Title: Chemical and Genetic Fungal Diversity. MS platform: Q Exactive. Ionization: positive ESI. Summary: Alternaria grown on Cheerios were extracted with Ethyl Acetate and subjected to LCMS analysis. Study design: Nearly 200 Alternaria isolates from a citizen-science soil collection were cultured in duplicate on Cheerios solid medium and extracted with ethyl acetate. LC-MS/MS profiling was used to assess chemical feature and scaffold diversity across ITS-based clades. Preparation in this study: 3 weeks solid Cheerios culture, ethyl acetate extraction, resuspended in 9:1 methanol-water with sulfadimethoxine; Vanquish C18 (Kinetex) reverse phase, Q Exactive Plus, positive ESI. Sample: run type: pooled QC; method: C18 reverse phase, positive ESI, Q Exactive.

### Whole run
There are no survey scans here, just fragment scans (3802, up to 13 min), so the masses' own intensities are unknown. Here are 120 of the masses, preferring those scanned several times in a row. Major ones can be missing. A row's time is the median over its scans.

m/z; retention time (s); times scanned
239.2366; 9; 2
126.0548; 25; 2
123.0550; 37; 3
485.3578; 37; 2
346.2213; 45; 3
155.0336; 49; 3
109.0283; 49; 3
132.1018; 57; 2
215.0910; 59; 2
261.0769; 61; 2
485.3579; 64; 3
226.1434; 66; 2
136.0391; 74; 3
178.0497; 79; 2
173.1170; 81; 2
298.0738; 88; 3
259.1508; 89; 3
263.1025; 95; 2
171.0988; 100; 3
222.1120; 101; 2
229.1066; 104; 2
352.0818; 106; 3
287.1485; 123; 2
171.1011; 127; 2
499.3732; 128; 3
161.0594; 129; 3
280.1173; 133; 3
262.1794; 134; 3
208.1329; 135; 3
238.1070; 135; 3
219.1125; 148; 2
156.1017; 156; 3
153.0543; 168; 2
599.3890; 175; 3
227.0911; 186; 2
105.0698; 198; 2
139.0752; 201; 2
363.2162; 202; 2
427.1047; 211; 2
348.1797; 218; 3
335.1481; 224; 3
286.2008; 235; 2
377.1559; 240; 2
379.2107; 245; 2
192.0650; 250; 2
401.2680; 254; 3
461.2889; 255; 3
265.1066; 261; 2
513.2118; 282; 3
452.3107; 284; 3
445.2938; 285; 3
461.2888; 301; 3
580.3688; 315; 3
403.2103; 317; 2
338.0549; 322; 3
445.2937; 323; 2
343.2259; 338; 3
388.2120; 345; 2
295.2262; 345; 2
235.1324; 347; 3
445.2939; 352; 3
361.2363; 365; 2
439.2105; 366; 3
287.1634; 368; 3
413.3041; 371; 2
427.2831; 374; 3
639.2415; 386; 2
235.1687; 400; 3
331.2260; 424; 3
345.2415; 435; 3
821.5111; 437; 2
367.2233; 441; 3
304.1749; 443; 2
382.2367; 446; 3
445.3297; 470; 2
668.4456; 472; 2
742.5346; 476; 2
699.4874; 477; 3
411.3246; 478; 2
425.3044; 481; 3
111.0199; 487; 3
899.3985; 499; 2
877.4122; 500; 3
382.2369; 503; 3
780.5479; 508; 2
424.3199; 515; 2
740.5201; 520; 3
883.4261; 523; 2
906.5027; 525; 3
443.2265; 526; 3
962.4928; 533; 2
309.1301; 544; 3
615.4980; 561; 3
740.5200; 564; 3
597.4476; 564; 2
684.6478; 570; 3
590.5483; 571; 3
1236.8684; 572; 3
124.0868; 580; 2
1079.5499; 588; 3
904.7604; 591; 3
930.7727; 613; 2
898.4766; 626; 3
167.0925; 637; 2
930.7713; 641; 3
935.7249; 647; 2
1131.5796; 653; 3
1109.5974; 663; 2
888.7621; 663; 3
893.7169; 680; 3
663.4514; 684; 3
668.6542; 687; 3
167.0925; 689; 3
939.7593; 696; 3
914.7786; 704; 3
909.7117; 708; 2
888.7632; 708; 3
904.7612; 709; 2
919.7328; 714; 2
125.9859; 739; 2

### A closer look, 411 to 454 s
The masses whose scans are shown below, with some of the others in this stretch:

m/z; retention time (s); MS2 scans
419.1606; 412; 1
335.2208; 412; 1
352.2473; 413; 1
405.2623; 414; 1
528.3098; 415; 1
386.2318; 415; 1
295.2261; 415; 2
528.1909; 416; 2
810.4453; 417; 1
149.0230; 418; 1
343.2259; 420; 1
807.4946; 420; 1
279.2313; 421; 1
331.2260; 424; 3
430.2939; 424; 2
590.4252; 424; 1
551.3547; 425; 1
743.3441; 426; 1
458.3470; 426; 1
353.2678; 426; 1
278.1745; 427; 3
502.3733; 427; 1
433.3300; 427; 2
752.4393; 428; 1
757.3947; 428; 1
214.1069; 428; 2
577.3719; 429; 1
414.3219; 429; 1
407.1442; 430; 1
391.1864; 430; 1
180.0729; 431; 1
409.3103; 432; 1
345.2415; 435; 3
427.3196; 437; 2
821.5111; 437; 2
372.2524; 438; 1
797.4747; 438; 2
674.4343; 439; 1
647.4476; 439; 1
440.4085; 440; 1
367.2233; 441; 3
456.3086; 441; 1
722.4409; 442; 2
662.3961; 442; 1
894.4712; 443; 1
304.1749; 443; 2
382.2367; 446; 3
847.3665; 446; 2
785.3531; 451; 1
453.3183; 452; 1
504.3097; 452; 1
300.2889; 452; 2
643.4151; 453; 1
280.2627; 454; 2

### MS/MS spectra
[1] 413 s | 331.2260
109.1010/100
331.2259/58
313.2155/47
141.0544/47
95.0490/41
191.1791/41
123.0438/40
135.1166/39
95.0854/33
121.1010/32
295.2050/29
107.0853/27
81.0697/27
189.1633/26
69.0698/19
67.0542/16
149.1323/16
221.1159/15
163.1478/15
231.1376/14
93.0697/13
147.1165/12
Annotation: Ion C21H31O3+, likely [M+H]+ of C21H30O3; structure open. Likely class: Prenol lipids.
Annotated peaks: 331.2259 = precursor; 313.2155 = C21H29O2+; 295.2050 = C21H27O+; 231.1376 = C15H19O2+; 221.1159 = C13H17O3+; 191.1791 = C14H23+; 189.1633 = C14H21+; 163.1478 = C12H19+; 149.1323 = C11H17+; 147.1165 = C11H15+; 141.0544 = C7H9O3+; 135.1166 = C10H15+; 123.0438 = C7H7O2+; 121.1010 = C9H13+; 109.1010 = C8H13+; 107.0853 = C8H11+; 95.0854 = C7H11+; 95.0490 = C6H7O+; 93.0697 = C7H9+; 81.0697 = C6H9+; 69.0698 = C5H9+; 67.0542 = C5H7+

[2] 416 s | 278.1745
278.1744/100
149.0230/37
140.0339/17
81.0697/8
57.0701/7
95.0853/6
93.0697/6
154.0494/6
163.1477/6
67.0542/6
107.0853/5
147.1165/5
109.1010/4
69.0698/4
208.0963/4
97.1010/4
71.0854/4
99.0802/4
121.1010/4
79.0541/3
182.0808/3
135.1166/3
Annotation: Ion C16H24NO3+, likely [M+H]+ of C16H23NO3; structure open.
Annotated peaks: 278.1744 = precursor; 208.0963 = C11H14NO3+; 182.0808 = C9H12NO3+; 163.1477 = C12H19+; 154.0494 = C7H8NO3+; 149.0230 = C8H5O3+; 147.1165 = C11H15+; 140.0339 = C6H6NO3+; 135.1166 = C10H15+; 121.1010 = C9H13+; 109.1010 = C8H13+; 107.0853 = C8H11+; 99.0802 = C6H11O+; 97.1010 = C7H13+; 95.0853 = C7H11+; 93.0697 = C7H9+; 81.0697 = C6H9+; 79.0541 = C6H7+; 71.0854 = C5H11+; 69.0698 = C5H9+; 67.0542 = C5H7+; 57.0701 = C4H9+
Candidates for C16H23NO3 [M+H]+, with the chance of each: Cordypyridone B, C=CC1(C)CC(C)CC(C)C1c1c(O)ccn(O)c1=O, p=17%; CC1CC(C)C2c3c(ccn(O)c3=O)OC(C)C2(C)C1, p=8%; Asperpyridone A, COn1ccc2c(c1=O)C1C(C)CC(C)CC1C(C)O2, p=4%; Hypocrellutin A, CC1CC(C)C2c3c(ccn(O)c3=O)OC(C)(C1)C2C, p=4%; Methyl pyridoxatin, C=CC1CC(C)CC(C)C1c1c(O)ccn(OC)c1=O, p=3%; not listed, p=64%

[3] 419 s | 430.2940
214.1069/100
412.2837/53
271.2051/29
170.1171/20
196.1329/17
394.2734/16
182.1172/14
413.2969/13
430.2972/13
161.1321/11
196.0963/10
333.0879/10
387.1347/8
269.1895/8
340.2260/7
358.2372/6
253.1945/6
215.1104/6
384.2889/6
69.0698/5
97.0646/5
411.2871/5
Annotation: Ion C26H40NO4+, likely [M+H]+ of C26H39NO4; structure open.
Annotated peaks: 430.2972 = precursor; 412.2837 = C26H38NO3+; 394.2734 = C26H36NO2+; 384.2889 = C25H38NO2+; 358.2372 = C22H32NO3+; 340.2260 = C22H30NO2+; 271.2051 = C19H27O+; 269.1895 = C19H25O+; 253.1945 = C19H25+; 214.1069 = C10H16NO4+; 196.1329 = C11H18NO2+; 196.0963 = C10H14NO3+; 182.1172 = C10H16NO2+; 170.1171 = C9H16NO2+; 161.1321 = C12H17+; 97.0646 = C6H9O+; 69.0698 = C5H9+
Candidates for C26H39NO4 [M+H]+, with the chance of each: CCC(C)c1c(O)c(C(=O)C2C3C(C)CC(C)CC3C=CC2C2(C)OC2C)c(O)n1C, p=46%; CC(C)CC1C(=O)C(=C(O)C2C3C(C)CC(C)CC3C=CC2C2(C)OC2C)C(=O)N1C, p=15%; C=C(C(C)O)C1C=CC2CC(C)CC(C)C2C1C(O)=C1C(=O)C(C(C)CC)N(C)C1=O, p=10%; CCC(C)C1C(=O)C2(C(=O)C3C4C(C)CC(C)CC4C=CC3C(C)(O)C2C)C(=O)N1C, p=9%; not listed, p=20%

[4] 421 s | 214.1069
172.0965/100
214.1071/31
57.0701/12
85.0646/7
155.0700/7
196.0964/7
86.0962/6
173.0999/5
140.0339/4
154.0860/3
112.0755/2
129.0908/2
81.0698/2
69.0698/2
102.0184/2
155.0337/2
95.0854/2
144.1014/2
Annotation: The ion is C10H16NO4+.
Annotated peaks: 214.1071 = precursor; 196.0964 = C10H14NO3+; 172.0965 = C8H14NO3+; 155.0700 = C8H11O3+; 140.0339 = C6H6NO3+; 86.0962 = C5H12N+; 85.0646 = C5H9O+; 57.0701 = C4H9+

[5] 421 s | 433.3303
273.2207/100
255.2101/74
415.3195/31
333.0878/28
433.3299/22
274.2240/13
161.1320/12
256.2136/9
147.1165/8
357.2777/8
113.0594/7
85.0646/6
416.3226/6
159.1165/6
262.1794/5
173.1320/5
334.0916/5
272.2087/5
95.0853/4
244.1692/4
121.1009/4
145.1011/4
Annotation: The ion is C27H45O4+.
Annotated peaks: 433.3299 = precursor; 415.3195 = C27H43O3+; 357.2777 = C24H37O2+; 273.2207 = C19H29O+; 255.2101 = C19H27+; 173.1320 = C13H17+; 161.1320 = C12H17+; 159.1165 = C12H15+; 147.1165 = C11H15+; 145.1011 = C11H13+; 121.1009 = C9H13+; 113.0594 = C6H9O2+; 95.0853 = C7H11+; 85.0646 = C5H9O+

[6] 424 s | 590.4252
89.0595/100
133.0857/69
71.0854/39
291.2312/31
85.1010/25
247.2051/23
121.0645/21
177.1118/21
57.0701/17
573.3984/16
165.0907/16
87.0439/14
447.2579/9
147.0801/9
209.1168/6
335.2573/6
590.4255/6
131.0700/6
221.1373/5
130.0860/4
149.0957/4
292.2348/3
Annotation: [M+NH4]+ of C31H56O9; a weak lead is CCCCCCCCCc1ccc(OCCOCCOCCOCCOCCOCCOCCOCCO)cc1 or something close to it. Likely class: Phenol ethers.
Annotated peaks: 590.4255 = precursor; 573.3984 = C31H57O9+; 447.2579 = C22H39O9+; 291.2312 = C19H31O2+; 247.2051 = C17H27O+; 209.1168 = C12H17O3+; 165.0907 = C10H13O2+; 147.0801 = C10H11O+; 131.0700 = C6H11O3+; 121.0645 = C8H9O+; 87.0439 = C4H7O2+; 85.1010 = C6H13+; 71.0854 = C5H11+; 57.0701 = C4H9+
Candidates for C31H56O9 [M+NH4]+, with the chance of each: CCCCCCCCCc1ccc(OCCOCCOCCOCCOCCOCCOCCOCCO)cc1, p=30%; CCCCCCC(C)(C)c1ccc(OCCOCCOCCOCCOCCOCCOCCOCCO)cc1, p=20%; not listed, p=50%

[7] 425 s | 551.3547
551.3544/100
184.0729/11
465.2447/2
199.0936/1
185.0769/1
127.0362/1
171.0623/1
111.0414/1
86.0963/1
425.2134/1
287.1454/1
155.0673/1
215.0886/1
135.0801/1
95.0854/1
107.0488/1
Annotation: Small ions: 135.0801 C9H11O+, 95.0854 C7H11+, 86.0963 C5H12N+. No formula scored well. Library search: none.

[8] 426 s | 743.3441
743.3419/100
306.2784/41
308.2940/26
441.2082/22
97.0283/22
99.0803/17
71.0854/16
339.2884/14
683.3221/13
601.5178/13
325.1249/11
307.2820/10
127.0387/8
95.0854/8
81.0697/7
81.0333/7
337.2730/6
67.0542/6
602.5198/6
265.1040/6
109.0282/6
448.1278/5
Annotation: Ion C34H56NaO16+, likely [M+Na]+ of C34H56O16; structure open. Likely class: Saccharolipids.
Annotated peaks: 743.3419 = precursor; 683.3221 = C32H52NaO14+; 441.2082 = C20H34NaO9+; 339.2884 = C21H39O3+; 337.2730 = C21H37O3+; 325.1249 = C14H22NaO7+; 265.1040 = C12H18NaO5+; 127.0387 = C6H7O3+; 109.0282 = C6H5O2+; 99.0803 = C6H11O+; 97.0283 = C5H5O2+; 95.0854 = C7H11+; 81.0697 = C6H9+; 81.0333 = C5H5O+; 71.0854 = C5H11+; 67.0542 = C5H7+

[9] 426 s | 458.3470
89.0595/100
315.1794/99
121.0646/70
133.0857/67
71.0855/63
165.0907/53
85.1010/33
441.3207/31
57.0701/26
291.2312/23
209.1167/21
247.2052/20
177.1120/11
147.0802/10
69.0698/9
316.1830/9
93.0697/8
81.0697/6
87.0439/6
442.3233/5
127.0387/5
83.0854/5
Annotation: Ion C25H48NO6+, likely [M+NH4]+ of C25H44O6; structure open. Likely class: Benzene and substituted derivatives.
Annotated peaks: 441.3207 = C25H45O6+; 315.1794 = C16H27O6+; 247.2052 = C17H27O+; 209.1167 = C12H17O3+; 165.0907 = C10H13O2+; 147.0802 = C10H11O+; 127.0387 = C6H7O3+; 121.0646 = C8H9O+; 93.0697 = C7H9+; 87.0439 = C4H7O2+; 85.1010 = C6H13+; 83.0854 = C6H11+; 81.0697 = C6H9+; 71.0855 = C5H11+; 69.0698 = C5H9+; 57.0701 = C4H9+
Candidates for C25H44O6 [M+NH4]+, with the chance of each: CCCCCCC(C)(C)c1ccc(OCCOCCOCCOCCOCCO)cc1, p=28%; CCCCCCCCCc1ccc(OCCOCCOCCOCCOCCO)cc1, p=14%; not listed, p=58%

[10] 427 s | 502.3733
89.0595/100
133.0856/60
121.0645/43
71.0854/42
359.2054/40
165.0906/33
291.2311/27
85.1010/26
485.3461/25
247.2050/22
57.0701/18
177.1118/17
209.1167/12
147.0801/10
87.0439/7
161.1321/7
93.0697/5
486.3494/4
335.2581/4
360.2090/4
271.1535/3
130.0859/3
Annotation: Ion C27H52NO7+, likely [M+NH4]+ of C27H48O7; structure open. Likely class: Benzene and substituted derivatives.
Annotated peaks: 485.3461 = C27H49O7+; 359.2054 = C18H31O7+; 247.2050 = C17H27O+; 209.1167 = C12H17O3+; 165.0906 = C10H13O2+; 161.1321 = C12H17+; 147.0801 = C10H11O+; 121.0645 = C8H9O+; 93.0697 = C7H9+; 87.0439 = C4H7O2+; 85.1010 = C6H13+; 71.0854 = C5H11+; 57.0701 = C4H9+
Candidates for C27H48O7 [M+NH4]+, with the chance of each: CCCCCCC(C)(C)c1ccc(OCCOCCOCCOCCOCCOCCO)cc1, p=21%; CCCCCCCCCc1ccc(OCCOCCOCCOCCOCCOCCO)cc1, p=14%; not listed, p=65%

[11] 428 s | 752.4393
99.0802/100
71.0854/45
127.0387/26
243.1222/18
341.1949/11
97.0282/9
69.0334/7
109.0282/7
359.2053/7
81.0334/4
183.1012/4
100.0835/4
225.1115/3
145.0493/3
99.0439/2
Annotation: Tentative composition C36H66NO15+.
Annotated peaks: 359.2053 = C18H31O7+; 341.1949 = C18H29O6+; 243.1222 = C12H19O5+; 127.0387 = C6H7O3+; 109.0282 = C6H5O2+; 99.0802 = C6H11O+; 97.0282 = C5H5O2+; 81.0334 = C5H5O+; 71.0854 = C5H11+; 69.0334 = C4H5O+

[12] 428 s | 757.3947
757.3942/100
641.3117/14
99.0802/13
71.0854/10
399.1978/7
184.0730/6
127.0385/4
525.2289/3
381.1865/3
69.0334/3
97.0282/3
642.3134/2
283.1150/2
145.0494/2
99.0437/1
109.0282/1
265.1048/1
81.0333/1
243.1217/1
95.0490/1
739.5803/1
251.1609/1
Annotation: Small ions: 145.0494 C6H9O4+, 127.0385 C6H7O3+, 109.0282 C6H5O2+, 99.0802 C6H11O+, 99.0437 C5H7O2+, 97.0282 C5H5O2+, 95.0490 C6H7O+, 81.0333 C5H5O+, 71.0854 C5H11+, 69.0334 C4H5O+. No formula scored well. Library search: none.

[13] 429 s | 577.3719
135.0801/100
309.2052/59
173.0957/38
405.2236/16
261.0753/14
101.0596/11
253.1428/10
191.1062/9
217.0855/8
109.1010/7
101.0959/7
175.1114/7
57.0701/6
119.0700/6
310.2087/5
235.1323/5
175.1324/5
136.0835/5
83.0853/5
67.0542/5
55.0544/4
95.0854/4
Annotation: Ion C33H53O8+, likely [M+H]+ of C33H52O8; structure open.
Annotated peaks: 309.2052 = C18H29O4+; 261.0753 = C14H13O5+; 253.1428 = C14H21O4+; 235.1323 = C14H19O3+; 217.0855 = C13H13O3+; 191.1062 = C12H15O2+; 175.1324 = C9H19O3+; 175.1114 = C12H15O+; 173.0957 = C12H13O+; 135.0801 = C9H11O+; 119.0700 = C5H11O3+; 109.1010 = C8H13+; 101.0959 = C6H13O+; 101.0596 = C5H9O2+; 83.0853 = C6H11+; 67.0542 = C5H7+; 57.0701 = C4H9+; 55.0544 = C4H7+
Candidates for C33H52O8 [M+H]+, with the chance of each: CCCCOCCOCC(O)COc1ccc(C(C)(C)c2ccc(OCC(O)COCCOCCCC)cc2)cc1 (in silico), p=17%; not listed, p=83%

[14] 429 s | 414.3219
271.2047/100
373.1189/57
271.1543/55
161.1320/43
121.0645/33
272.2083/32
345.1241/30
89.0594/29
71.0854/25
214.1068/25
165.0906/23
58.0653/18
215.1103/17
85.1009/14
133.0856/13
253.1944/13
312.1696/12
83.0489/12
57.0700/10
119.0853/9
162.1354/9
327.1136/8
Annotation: Tentative composition C23H44NO5+. A better scan would help confirm this.
Annotated peaks: 271.1543 = C14H23O5+; 214.1068 = C10H16NO4+; 165.0906 = C10H13O2+; 161.1320 = C12H17+; 121.0645 = C8H9O+; 119.0853 = C9H11+; 85.1009 = C6H13+; 83.0489 = C5H7O+; 71.0854 = C5H11+; 57.0700 = C4H9+

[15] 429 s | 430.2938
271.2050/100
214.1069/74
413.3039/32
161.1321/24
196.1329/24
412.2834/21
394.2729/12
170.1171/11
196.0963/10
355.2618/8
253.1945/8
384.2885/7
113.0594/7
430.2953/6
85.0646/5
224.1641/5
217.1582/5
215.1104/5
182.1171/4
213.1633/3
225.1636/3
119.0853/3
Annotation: Tentatively CCC(C)c1c(O)c(C(=O)C2C3C(C)CC(C)CC3C=CC2C2(C)OC2C)c(O)n1C (C26H39NO4, [M+H]+).
Annotated peaks: 430.2953 = precursor; 412.2834 = C26H38NO3+; 394.2729 = C26H36NO2+; 384.2885 = C25H38NO2+; 355.2618 = C24H35O2+; 271.2050 = C19H27O+; 253.1945 = C19H25+; 224.1641 = C13H22NO2+; 217.1582 = C15H21O+; 214.1069 = C10H16NO4+; 196.1329 = C11H18NO2+; 196.0963 = C10H14NO3+; 182.1171 = C10H16NO2+; 170.1171 = C9H16NO2+; 161.1321 = C12H17+; 113.0594 = C6H9O2+; 85.0646 = C5H9O+
Candidates for C26H39NO4 [M+H]+, with the chance of each: CCC(C)c1c(O)c(C(=O)C2C3C(C)CC(C)CC3C=CC2C2(C)OC2C)c(O)n1C, p=53%; C=C(C(C)O)C1C=CC2CC(C)CC(C)C2C1C(O)=C1C(=O)C(C(C)CC)N(C)C1=O, p=6%; CC1=CC2CC(C)CC(C)C2C(C(=O)C2=C(O)C(C(C)C)N(C)C2=O)C1C1(C)OC1C, p=5%; CC(C)CC1C(=O)C(=C(O)C2C3C(C)CC(C)CC3C=CC2C2(C)OC2C)C(=O)N1C, p=3%; not listed, p=33%

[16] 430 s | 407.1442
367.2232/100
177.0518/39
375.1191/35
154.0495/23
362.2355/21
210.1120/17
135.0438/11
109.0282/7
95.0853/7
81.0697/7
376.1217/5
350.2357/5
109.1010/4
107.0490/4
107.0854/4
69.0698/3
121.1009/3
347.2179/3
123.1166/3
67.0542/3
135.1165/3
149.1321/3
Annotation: Mass differences fit CH4O to 375.1191. Small ions: 154.0495 C7H8NO3+, 109.0282 C6H5O2+, 95.0853 C7H11+, 81.0697 C6H9+. No formula scored well. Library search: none.

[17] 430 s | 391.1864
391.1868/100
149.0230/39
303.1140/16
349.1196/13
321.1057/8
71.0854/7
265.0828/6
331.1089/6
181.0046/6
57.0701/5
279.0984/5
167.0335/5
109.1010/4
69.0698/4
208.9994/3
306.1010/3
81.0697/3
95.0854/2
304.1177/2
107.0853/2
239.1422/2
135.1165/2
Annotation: Tentative composition C23H28NaO4+. Another ion of the same compound would help confirm this.
Annotated peaks: 391.1868 = precursor; 279.0984 = C16H16NaO3+; 265.0828 = C15H14NaO3+; 239.1422 = C17H19O+; 167.0335 = C8H7O4+; 149.0230 = C8H5O3+; 135.1165 = C10H15+; 109.1010 = C8H13+; 107.0853 = C8H11+; 95.0854 = C7H11+; 81.0697 = C6H9+; 71.0854 = C5H11+; 69.0698 = C5H9+; 57.0701 = C4H9+

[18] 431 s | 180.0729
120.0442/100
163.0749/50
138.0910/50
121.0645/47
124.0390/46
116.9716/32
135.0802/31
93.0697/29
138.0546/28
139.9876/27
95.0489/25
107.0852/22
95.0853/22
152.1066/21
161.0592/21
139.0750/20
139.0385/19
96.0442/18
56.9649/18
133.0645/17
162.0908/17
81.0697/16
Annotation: Tentative composition C10H11O3+. What was isolated is the M+1 isotope of that ion.

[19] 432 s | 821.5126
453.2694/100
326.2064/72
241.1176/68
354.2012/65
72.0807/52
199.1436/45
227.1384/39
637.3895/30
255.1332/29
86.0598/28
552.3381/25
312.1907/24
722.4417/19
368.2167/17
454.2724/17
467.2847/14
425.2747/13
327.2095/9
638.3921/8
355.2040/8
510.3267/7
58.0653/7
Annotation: Small ions: 86.0598 C4H8NO+, 72.0807 C4H10N+, 58.0653 C3H8N+. No formula scored well. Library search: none.

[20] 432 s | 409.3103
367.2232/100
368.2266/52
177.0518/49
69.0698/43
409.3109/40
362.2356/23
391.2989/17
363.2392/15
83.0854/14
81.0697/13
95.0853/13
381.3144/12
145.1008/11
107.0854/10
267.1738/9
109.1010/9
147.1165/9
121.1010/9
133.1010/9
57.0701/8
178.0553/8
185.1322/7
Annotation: Tentative composition C28H41O2+. Some main peaks are unassigned, so the spectrum may be mixed.

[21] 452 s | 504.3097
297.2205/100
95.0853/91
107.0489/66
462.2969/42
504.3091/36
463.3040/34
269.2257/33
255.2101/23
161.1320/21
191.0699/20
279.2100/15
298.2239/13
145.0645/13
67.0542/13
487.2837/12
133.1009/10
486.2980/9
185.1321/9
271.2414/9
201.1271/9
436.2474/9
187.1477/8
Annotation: The ion is C32H42NO4+.
Annotated peaks: 504.3091 = precursor; 487.2837 = C32H39O4+; 486.2980 = C32H40NO3+; 436.2474 = C27H34NO4+; 297.2205 = C21H29O+; 279.2100 = C21H27+; 271.2414 = C20H31+; 269.2257 = C20H29+; 255.2101 = C19H27+; 201.1271 = C14H17O+; 191.0699 = C11H11O3+; 187.1477 = C14H19+; 185.1321 = C14H17+; 161.1320 = C12H17+; 145.0645 = C10H9O+; 133.1009 = C10H13+; 107.0489 = C7H7O+; 95.0853 = C7H11+; 67.0542 = C5H7+

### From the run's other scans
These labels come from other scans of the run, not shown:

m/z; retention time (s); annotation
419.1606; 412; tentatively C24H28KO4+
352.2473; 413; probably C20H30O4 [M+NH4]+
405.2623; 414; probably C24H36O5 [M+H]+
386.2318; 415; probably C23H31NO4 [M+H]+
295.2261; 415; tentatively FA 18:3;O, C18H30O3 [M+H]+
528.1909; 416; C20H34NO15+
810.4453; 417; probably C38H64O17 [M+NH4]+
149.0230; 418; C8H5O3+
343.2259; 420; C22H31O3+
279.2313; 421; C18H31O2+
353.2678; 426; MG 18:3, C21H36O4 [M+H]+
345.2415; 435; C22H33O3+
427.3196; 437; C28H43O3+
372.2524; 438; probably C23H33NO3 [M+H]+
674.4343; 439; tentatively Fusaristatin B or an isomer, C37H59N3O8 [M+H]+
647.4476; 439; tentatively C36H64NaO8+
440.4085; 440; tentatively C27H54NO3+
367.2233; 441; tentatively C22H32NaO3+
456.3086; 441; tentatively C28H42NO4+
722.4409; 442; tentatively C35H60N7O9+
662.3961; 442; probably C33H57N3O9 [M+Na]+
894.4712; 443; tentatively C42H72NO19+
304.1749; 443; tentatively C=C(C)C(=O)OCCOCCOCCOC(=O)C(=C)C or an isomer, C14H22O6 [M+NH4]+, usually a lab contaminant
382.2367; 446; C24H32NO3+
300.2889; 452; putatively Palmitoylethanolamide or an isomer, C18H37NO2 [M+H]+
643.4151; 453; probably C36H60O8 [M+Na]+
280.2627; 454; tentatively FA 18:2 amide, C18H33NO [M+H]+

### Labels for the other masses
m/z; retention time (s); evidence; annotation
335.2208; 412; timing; probably [M+H]+ of the molecule that gives 352.2473 (C20H30O4)
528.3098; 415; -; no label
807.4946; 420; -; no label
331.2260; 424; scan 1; probably C21H30O3 [M+H]+
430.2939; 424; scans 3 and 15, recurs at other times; tentatively CCC(C)c1c(O)c(C(=O)C2C3C(C)CC(C)CC3C=CC2C2(C)OC2C)c(O)n1C, C26H39NO4 [M+H]+ (perhaps background, or a peak's tail)
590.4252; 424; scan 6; tentatively CCCCCCCCCc1ccc(OCCOCCOCCOCCOCCOCCOCCOCCO)cc1 or an isomer, C31H56O9 [M+NH4]+, usually a lab contaminant
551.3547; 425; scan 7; no label
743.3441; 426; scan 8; probably C34H56O16 [M+Na]+
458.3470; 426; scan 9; probably C25H44O6 [M+NH4]+
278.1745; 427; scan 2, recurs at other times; probably C16H23NO3 [M+H]+ (perhaps background, or a peak's tail)
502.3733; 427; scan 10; probably C27H48O7 [M+NH4]+
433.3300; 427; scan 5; C27H45O4+
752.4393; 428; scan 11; tentatively C36H66NO15+
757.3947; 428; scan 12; no label
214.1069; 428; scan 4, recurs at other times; C10H16NO4+ (perhaps background, or a peak's tail)
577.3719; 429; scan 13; probably C33H52O8 [M+H]+
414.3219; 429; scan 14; tentatively C23H44NO5+
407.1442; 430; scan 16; no label
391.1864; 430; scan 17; tentatively C23H28NaO4+
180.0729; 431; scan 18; perhaps an isotope peak of C10H11O3+
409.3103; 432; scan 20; tentatively C28H41O2+ (the spectrum may be mixed)
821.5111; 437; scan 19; no label
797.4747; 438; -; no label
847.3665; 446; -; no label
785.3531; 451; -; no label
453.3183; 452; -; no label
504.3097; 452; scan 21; C32H42NO4+

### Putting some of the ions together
- At 413 s, 2 masses probably come from one molecule, C20H30O4: 352.2473 [M+NH4]+ and 335.2208 [M+H]+.